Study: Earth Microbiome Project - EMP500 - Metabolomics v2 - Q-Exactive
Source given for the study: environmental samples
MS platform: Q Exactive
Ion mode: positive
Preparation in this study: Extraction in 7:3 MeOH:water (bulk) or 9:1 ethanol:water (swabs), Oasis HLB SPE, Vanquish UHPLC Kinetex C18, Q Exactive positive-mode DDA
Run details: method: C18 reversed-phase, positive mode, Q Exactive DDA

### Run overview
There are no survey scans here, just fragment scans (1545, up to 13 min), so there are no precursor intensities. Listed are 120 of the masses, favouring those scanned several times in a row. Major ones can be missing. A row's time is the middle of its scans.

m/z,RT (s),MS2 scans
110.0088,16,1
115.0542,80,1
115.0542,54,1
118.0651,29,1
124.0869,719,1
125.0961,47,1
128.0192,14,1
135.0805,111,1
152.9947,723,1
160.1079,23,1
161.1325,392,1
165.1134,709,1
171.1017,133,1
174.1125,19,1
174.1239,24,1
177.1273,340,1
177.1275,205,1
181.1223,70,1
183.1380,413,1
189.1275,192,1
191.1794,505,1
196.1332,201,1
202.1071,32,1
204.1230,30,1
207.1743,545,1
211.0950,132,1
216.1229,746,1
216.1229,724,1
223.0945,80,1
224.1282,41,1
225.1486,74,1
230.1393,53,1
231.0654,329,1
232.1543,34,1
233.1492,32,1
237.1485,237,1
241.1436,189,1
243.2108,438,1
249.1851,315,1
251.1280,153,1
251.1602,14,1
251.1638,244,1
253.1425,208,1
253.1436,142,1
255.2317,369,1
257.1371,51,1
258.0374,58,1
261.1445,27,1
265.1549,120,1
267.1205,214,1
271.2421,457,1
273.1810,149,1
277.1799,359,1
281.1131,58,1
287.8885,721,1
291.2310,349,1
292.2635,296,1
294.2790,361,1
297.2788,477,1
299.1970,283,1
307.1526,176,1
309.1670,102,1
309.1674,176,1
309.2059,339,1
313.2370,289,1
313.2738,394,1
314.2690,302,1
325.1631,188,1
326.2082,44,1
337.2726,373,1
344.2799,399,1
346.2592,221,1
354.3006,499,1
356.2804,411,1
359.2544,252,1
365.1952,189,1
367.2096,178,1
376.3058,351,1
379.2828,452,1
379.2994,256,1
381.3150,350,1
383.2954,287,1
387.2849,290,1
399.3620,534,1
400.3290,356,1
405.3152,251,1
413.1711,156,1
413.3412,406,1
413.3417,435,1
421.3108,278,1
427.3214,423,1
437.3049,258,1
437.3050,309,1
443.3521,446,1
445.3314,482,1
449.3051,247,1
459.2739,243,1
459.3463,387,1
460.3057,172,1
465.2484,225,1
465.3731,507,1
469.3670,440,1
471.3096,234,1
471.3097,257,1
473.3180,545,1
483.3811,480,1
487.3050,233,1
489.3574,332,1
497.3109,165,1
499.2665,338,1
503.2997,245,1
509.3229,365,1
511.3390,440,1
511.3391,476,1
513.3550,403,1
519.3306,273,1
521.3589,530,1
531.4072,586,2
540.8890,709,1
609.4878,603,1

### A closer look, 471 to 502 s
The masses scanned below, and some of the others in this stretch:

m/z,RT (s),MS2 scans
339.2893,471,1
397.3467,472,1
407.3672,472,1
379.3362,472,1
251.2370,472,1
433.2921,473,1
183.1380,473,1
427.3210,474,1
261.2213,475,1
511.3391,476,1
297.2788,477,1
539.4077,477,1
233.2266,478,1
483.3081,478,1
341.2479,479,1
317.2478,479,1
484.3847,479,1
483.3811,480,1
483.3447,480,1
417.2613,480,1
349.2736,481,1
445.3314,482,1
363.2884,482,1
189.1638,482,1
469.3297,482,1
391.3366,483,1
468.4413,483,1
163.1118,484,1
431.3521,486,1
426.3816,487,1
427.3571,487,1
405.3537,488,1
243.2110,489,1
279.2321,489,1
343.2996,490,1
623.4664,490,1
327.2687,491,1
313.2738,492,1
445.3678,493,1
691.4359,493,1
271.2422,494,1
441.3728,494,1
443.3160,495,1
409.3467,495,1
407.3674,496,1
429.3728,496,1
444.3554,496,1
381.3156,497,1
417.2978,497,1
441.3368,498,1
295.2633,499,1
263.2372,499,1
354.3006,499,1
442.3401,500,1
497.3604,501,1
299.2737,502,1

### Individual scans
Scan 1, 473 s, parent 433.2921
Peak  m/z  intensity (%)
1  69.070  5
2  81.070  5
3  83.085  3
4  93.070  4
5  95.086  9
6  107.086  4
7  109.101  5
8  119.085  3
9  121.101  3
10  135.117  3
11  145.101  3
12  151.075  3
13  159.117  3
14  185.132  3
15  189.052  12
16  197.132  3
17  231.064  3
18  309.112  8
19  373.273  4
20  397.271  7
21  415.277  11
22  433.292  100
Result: Assigned product ions: 189.052 C9H10NaO3+, 109.101 C8H13+, 95.086 C7H11+, 81.070 C6H9+. Best ion formula, uncertain: C24H42NaO5+. (p = 0.52)

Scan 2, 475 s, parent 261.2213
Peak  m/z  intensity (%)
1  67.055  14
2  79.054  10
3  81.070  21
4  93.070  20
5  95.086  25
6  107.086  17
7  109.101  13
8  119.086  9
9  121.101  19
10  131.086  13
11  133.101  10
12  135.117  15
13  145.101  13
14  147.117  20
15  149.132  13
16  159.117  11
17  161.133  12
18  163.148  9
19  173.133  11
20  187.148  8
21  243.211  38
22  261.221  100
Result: Tentatively the lipid FA 18:3 (C18H30O2, [M+H-H2O]+). (p = 0.53)

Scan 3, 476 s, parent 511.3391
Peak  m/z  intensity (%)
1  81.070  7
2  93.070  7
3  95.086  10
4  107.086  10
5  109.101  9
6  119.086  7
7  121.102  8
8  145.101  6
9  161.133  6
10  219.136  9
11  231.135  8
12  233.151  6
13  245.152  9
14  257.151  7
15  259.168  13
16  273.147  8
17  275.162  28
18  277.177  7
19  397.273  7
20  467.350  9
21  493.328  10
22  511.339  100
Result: Best ion formula, uncertain: C30H48NaO5+. (p = 0.76)

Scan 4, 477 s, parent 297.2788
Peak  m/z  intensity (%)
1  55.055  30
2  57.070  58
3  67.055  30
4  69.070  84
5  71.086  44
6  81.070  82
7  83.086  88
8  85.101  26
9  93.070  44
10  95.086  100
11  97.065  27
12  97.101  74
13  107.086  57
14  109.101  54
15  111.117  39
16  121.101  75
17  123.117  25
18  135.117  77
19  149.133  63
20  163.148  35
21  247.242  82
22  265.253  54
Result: Assigned ions: 247.242 C18H31+, 97.101 C7H13+, 95.086 C7H11+, 83.086 C6H11+, 81.070 C6H9+, 69.070 C5H9+. Tentatively the lipid FA 18:1 methyl ester (C19H36O2, [M+H]+). (p = 0.64)

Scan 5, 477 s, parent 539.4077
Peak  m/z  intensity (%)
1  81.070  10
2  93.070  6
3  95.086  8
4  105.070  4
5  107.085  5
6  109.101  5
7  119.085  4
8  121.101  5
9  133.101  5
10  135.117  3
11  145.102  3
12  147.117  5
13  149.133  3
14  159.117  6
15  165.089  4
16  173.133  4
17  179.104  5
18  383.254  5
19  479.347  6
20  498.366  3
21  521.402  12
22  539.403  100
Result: Small ions: 109.101 C8H13+, 107.085 C8H11+, 95.086 C7H11+, 93.070 C7H9+, 81.070 C6H9+.

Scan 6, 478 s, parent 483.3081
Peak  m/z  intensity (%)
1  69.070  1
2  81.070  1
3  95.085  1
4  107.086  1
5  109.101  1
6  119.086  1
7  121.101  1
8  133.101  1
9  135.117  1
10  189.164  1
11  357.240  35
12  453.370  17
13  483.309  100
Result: Best ion formula, uncertain: C28H44NaO5+. Another ion of the same compound would help confirm this. (p = 0.58)

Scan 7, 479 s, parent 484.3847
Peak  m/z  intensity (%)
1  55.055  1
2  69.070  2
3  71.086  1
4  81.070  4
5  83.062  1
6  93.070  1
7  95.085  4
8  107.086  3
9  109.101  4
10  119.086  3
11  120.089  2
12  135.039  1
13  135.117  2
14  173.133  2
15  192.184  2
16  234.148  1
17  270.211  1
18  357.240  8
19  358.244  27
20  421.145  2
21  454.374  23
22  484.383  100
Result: Best ion formula, uncertain: C30H52NaO3+. The selected precursor is its M+1 isotope peak.

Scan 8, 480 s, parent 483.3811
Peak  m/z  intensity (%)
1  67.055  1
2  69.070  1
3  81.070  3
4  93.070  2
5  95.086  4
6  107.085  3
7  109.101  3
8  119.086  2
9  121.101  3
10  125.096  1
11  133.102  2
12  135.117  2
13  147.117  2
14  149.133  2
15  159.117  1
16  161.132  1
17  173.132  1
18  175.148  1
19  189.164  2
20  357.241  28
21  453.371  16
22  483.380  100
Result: Best ion formula, uncertain: C30H52NaO3+. This scan alone may not settle the call. (p = 0.70)

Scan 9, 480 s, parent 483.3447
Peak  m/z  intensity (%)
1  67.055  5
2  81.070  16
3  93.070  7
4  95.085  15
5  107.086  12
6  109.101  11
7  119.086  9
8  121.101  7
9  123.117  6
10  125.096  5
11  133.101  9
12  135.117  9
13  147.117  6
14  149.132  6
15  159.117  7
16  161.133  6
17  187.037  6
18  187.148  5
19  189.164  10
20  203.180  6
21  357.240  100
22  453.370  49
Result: Best ion formula, uncertain: C29H48NaO4+. Another ion of the same compound would help confirm this. (p = 0.79)

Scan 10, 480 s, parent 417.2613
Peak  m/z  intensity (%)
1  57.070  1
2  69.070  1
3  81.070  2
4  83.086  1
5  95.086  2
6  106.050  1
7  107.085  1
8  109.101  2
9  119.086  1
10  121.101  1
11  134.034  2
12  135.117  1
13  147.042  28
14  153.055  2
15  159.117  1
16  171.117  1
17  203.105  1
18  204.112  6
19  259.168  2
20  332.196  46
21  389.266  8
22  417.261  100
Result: Best ion formula, uncertain: C23H38NaO5+. Another ion of the same compound would help confirm this. (p = 0.90)

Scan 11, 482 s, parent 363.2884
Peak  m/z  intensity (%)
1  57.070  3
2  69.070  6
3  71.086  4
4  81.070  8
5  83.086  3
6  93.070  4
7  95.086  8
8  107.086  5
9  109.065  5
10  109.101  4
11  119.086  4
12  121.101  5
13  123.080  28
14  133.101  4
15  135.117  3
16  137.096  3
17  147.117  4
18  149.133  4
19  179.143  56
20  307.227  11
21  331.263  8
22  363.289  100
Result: Tentatively methyl 11-(3,4-dimethyl-5-pentylfuran-2-yl)undec-10-enoate, CCCCCc1oc(C=CCCCCCCCCC(=O)OC)c(C)c1C or a related isomer (C23H38O3, [M+H]+). (p = 0.56) Likely class: Fatty Acyls.

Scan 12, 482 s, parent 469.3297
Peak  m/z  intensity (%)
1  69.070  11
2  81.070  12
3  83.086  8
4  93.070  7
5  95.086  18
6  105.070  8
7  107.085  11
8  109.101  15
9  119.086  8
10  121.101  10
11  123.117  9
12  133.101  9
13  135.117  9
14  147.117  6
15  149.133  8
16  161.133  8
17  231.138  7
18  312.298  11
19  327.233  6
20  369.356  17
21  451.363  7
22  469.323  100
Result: Small ions: 109.101 C8H13+, 107.085 C8H11+, 95.086 C7H11+, 81.070 C6H9+, 69.070 C5H9+.

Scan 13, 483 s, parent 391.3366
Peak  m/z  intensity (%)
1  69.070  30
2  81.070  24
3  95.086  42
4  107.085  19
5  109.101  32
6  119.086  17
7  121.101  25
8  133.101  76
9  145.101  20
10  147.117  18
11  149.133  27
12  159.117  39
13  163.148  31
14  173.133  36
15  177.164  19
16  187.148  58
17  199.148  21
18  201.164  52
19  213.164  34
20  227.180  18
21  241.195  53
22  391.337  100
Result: Assigned product ions: 241.195 C18H25+, 213.164 C16H21+, 201.164 C15H21+, 187.148 C14H19+, 109.101 C8H13+, 95.086 C7H11+. Best ion formula, uncertain: C29H43+. (p = 0.74)

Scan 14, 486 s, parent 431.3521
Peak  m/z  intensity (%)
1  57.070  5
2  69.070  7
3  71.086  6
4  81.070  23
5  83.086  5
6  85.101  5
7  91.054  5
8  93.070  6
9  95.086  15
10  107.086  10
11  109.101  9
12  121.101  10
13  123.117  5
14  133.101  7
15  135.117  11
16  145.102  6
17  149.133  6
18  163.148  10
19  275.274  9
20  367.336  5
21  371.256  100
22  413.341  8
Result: The ion is C28H47O3+.

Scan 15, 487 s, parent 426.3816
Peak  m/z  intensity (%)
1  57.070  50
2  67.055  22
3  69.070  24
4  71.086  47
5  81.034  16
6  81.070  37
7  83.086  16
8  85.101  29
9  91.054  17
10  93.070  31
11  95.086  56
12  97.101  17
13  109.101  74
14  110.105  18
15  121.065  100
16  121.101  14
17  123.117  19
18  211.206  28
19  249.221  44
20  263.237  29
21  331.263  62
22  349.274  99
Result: Small ions: 121.065 C8H9O+, 109.101 C8H13+, 95.086 C7H11+, 71.086 C5H11+, 57.070 C4H9+.

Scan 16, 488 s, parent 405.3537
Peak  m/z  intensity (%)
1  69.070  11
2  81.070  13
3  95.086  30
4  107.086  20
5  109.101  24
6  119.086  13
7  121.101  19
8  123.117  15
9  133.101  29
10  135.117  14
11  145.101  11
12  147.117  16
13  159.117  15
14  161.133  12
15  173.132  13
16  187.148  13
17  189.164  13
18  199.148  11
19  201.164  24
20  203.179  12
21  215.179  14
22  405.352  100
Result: Small ions: 119.086 C9H11+, 109.101 C8H13+, 107.086 C8H11+, 95.086 C7H11+, 81.070 C6H9+.

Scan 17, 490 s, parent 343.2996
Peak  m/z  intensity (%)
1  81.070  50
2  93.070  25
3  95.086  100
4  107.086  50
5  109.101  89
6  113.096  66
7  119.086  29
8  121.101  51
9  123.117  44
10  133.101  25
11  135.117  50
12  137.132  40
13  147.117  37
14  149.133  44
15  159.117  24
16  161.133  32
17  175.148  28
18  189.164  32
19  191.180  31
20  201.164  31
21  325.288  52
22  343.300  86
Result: Assigned product ions: 325.288 C24H37+, 109.101 C8H13+, 107.086 C8H11+, 95.086 C7H11+. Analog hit: 24(S)-hydroxycholesterol | CC(C)C(O)CCC(C)C1CCC2C3CC=C4CC(O)CCC4(C)C3CCC12C | [M+H-H2O]+ | delta -42.0470 | -C3H6. That gives C24H39O+. Treat the relationship as a lead only.

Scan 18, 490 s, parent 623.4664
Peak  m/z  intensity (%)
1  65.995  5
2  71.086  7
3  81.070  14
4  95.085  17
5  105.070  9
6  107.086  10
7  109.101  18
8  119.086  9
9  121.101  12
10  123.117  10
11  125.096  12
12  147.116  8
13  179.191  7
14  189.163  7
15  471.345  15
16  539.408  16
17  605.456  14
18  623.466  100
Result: Fragment formulas: 605.456 C40H61O4+, 539.408 C35H55O4+, 125.096 C8H13O+, 109.101 C8H13+, 95.085 C7H11+, 81.070 C6H9+. Best ion formula, uncertain: C40H63O5+. (p = 0.56)

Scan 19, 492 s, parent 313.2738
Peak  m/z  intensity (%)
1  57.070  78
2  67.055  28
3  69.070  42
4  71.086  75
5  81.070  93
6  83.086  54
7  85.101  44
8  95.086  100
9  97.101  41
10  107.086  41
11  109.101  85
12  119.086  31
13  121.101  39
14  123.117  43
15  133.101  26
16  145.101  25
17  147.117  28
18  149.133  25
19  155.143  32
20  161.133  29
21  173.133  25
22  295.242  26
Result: Assigned product ions: 109.101 C8H13+, 95.086 C7H11+, 81.070 C6H9+, 57.070 C4H9+. C19H37O3+; most likely C19H36O3 as [M+H]+. No structure assigned. (p = 0.79) Likely class: Fatty Acyls.

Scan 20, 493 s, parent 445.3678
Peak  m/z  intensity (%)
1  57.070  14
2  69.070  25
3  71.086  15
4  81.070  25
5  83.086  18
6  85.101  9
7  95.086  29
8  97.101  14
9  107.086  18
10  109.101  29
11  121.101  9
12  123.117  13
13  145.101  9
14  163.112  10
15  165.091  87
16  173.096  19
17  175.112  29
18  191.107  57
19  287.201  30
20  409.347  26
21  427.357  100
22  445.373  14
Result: Peaks explained: 427.357 C29H47O2+, 191.107 C12H15O2+, 165.091 C10H13O2+. The ion is C29H49O3+. (p = 1.00) Likely class: Prenol lipids.

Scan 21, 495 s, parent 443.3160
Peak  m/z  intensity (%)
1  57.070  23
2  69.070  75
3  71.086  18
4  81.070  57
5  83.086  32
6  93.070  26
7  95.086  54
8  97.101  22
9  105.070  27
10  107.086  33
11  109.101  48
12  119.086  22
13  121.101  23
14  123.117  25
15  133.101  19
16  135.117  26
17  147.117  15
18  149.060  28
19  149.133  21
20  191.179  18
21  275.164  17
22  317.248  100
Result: Best ion formula, uncertain: C28H43O4+. This scan alone may not settle the call. (p = 0.86)

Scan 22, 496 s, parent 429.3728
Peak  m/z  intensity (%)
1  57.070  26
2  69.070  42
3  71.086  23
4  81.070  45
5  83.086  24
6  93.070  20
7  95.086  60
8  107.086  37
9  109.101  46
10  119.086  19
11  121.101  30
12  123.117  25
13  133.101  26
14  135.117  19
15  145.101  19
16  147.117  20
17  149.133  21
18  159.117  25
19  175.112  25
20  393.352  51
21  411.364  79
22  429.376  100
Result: Precursor loses 2 H2O to 393.352. Small ions: 109.101 C8H13+, 107.086 C8H11+, 95.086 C7H11+, 81.070 C6H9+, 69.070 C5H9+.

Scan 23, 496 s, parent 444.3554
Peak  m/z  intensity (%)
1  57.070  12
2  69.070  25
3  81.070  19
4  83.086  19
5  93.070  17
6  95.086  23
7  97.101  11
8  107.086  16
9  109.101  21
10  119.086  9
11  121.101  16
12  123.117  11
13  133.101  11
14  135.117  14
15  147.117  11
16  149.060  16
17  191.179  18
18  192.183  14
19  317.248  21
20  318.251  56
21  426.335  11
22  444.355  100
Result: Best ion formula, uncertain: C29H47O3+. The selected precursor is its M+1 isotope peak. (p = 0.88)

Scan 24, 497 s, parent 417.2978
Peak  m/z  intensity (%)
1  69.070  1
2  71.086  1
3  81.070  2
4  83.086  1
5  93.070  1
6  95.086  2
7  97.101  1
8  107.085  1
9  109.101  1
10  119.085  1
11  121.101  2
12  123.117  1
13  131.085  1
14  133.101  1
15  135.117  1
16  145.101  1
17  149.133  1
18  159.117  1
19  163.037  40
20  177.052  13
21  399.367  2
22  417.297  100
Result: Best ion formula, uncertain: C24H42NaO4+. Another ion of the same compound would help confirm this. (p = 0.67)

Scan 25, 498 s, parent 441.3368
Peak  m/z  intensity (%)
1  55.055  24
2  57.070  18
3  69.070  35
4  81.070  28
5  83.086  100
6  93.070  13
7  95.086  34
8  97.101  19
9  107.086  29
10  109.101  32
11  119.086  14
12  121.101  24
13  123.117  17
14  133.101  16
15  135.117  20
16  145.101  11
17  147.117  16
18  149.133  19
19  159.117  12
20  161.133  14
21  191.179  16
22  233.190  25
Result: Fragment formulas: 95.086 C7H11+, 83.086 C6H11+, 69.070 C5H9+. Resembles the [M+H-H2O]+ spectrum of enoxolone (CC1(C(=O)O)CCC2(C)CCC3(C)C(=CC(=O)C4C5(C)CCC(O)C(C)(C)C5CCC43C)C2C1, m/z 453.3363); the precursor differs by -C. That gives C29H45O3+. The link is tentative.

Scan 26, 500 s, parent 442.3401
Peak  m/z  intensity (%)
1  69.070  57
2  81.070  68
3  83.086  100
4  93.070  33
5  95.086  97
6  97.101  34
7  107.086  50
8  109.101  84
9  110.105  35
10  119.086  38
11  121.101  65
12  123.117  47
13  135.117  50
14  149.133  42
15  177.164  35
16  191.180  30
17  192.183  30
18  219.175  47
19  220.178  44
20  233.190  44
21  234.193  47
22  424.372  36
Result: C29H45O3+; most likely C29H44O3 as [M+H]+. No structure assigned. (p = 0.76) Likely class: Prenol lipids. The selected precursor is its M+1 isotope peak.

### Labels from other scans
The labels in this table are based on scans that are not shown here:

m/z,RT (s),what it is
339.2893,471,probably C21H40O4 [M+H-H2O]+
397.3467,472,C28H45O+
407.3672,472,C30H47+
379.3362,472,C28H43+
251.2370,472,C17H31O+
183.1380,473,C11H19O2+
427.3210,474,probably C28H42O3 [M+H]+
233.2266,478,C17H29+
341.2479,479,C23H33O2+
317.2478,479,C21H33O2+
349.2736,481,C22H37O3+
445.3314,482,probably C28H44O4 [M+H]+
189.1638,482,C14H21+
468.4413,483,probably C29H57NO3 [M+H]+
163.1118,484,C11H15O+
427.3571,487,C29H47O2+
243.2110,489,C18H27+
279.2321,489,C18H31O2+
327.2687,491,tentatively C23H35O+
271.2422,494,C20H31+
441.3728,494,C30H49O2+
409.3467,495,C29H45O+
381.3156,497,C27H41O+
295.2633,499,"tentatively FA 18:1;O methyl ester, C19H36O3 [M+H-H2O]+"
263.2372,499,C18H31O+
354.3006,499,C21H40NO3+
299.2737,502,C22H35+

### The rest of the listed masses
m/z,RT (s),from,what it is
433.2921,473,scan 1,tentatively C24H42NaO5+
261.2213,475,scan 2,"tentatively FA 18:3, C18H30O2 [M+H-H2O]+"
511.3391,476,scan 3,tentatively C30H48NaO5+
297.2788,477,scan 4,"tentatively FA 18:1 methyl ester, C19H36O2 [M+H]+"
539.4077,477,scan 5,unlabelled
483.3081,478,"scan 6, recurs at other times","tentatively C28H44NaO5+ (perhaps background, or a peak's tail)"
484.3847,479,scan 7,perhaps an isotope peak of C30H52NaO3+
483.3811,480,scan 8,tentatively C30H52NaO3+
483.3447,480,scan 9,tentatively C29H48NaO4+
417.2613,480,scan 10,tentatively C23H38NaO5+
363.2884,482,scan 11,"tentatively methyl 11-(3,4-dimethyl-5-pentylfuran-2-yl)undec-10-enoate or an isomer, C23H38O3 [M+H]+"
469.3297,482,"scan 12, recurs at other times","unlabelled (perhaps background, or a peak's tail)"
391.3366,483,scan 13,tentatively C29H43+
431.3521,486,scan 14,probably C28H47O3+
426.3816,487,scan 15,unlabelled
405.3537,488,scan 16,unlabelled
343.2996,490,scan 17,C24H39O+
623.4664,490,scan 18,tentatively C40H63O5+
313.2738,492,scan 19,probably C19H36O3 [M+H]+
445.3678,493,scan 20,C29H49O3+
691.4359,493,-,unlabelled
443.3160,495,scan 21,tentatively C28H43O4+
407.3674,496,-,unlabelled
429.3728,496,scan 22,unlabelled
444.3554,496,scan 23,perhaps an isotope peak of C29H47O3+
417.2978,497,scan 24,tentatively C24H42NaO4+
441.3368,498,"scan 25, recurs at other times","C29H45O3+ (perhaps background, or a peak's tail)"
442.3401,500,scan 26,perhaps an isotope peak of C29H45O3+
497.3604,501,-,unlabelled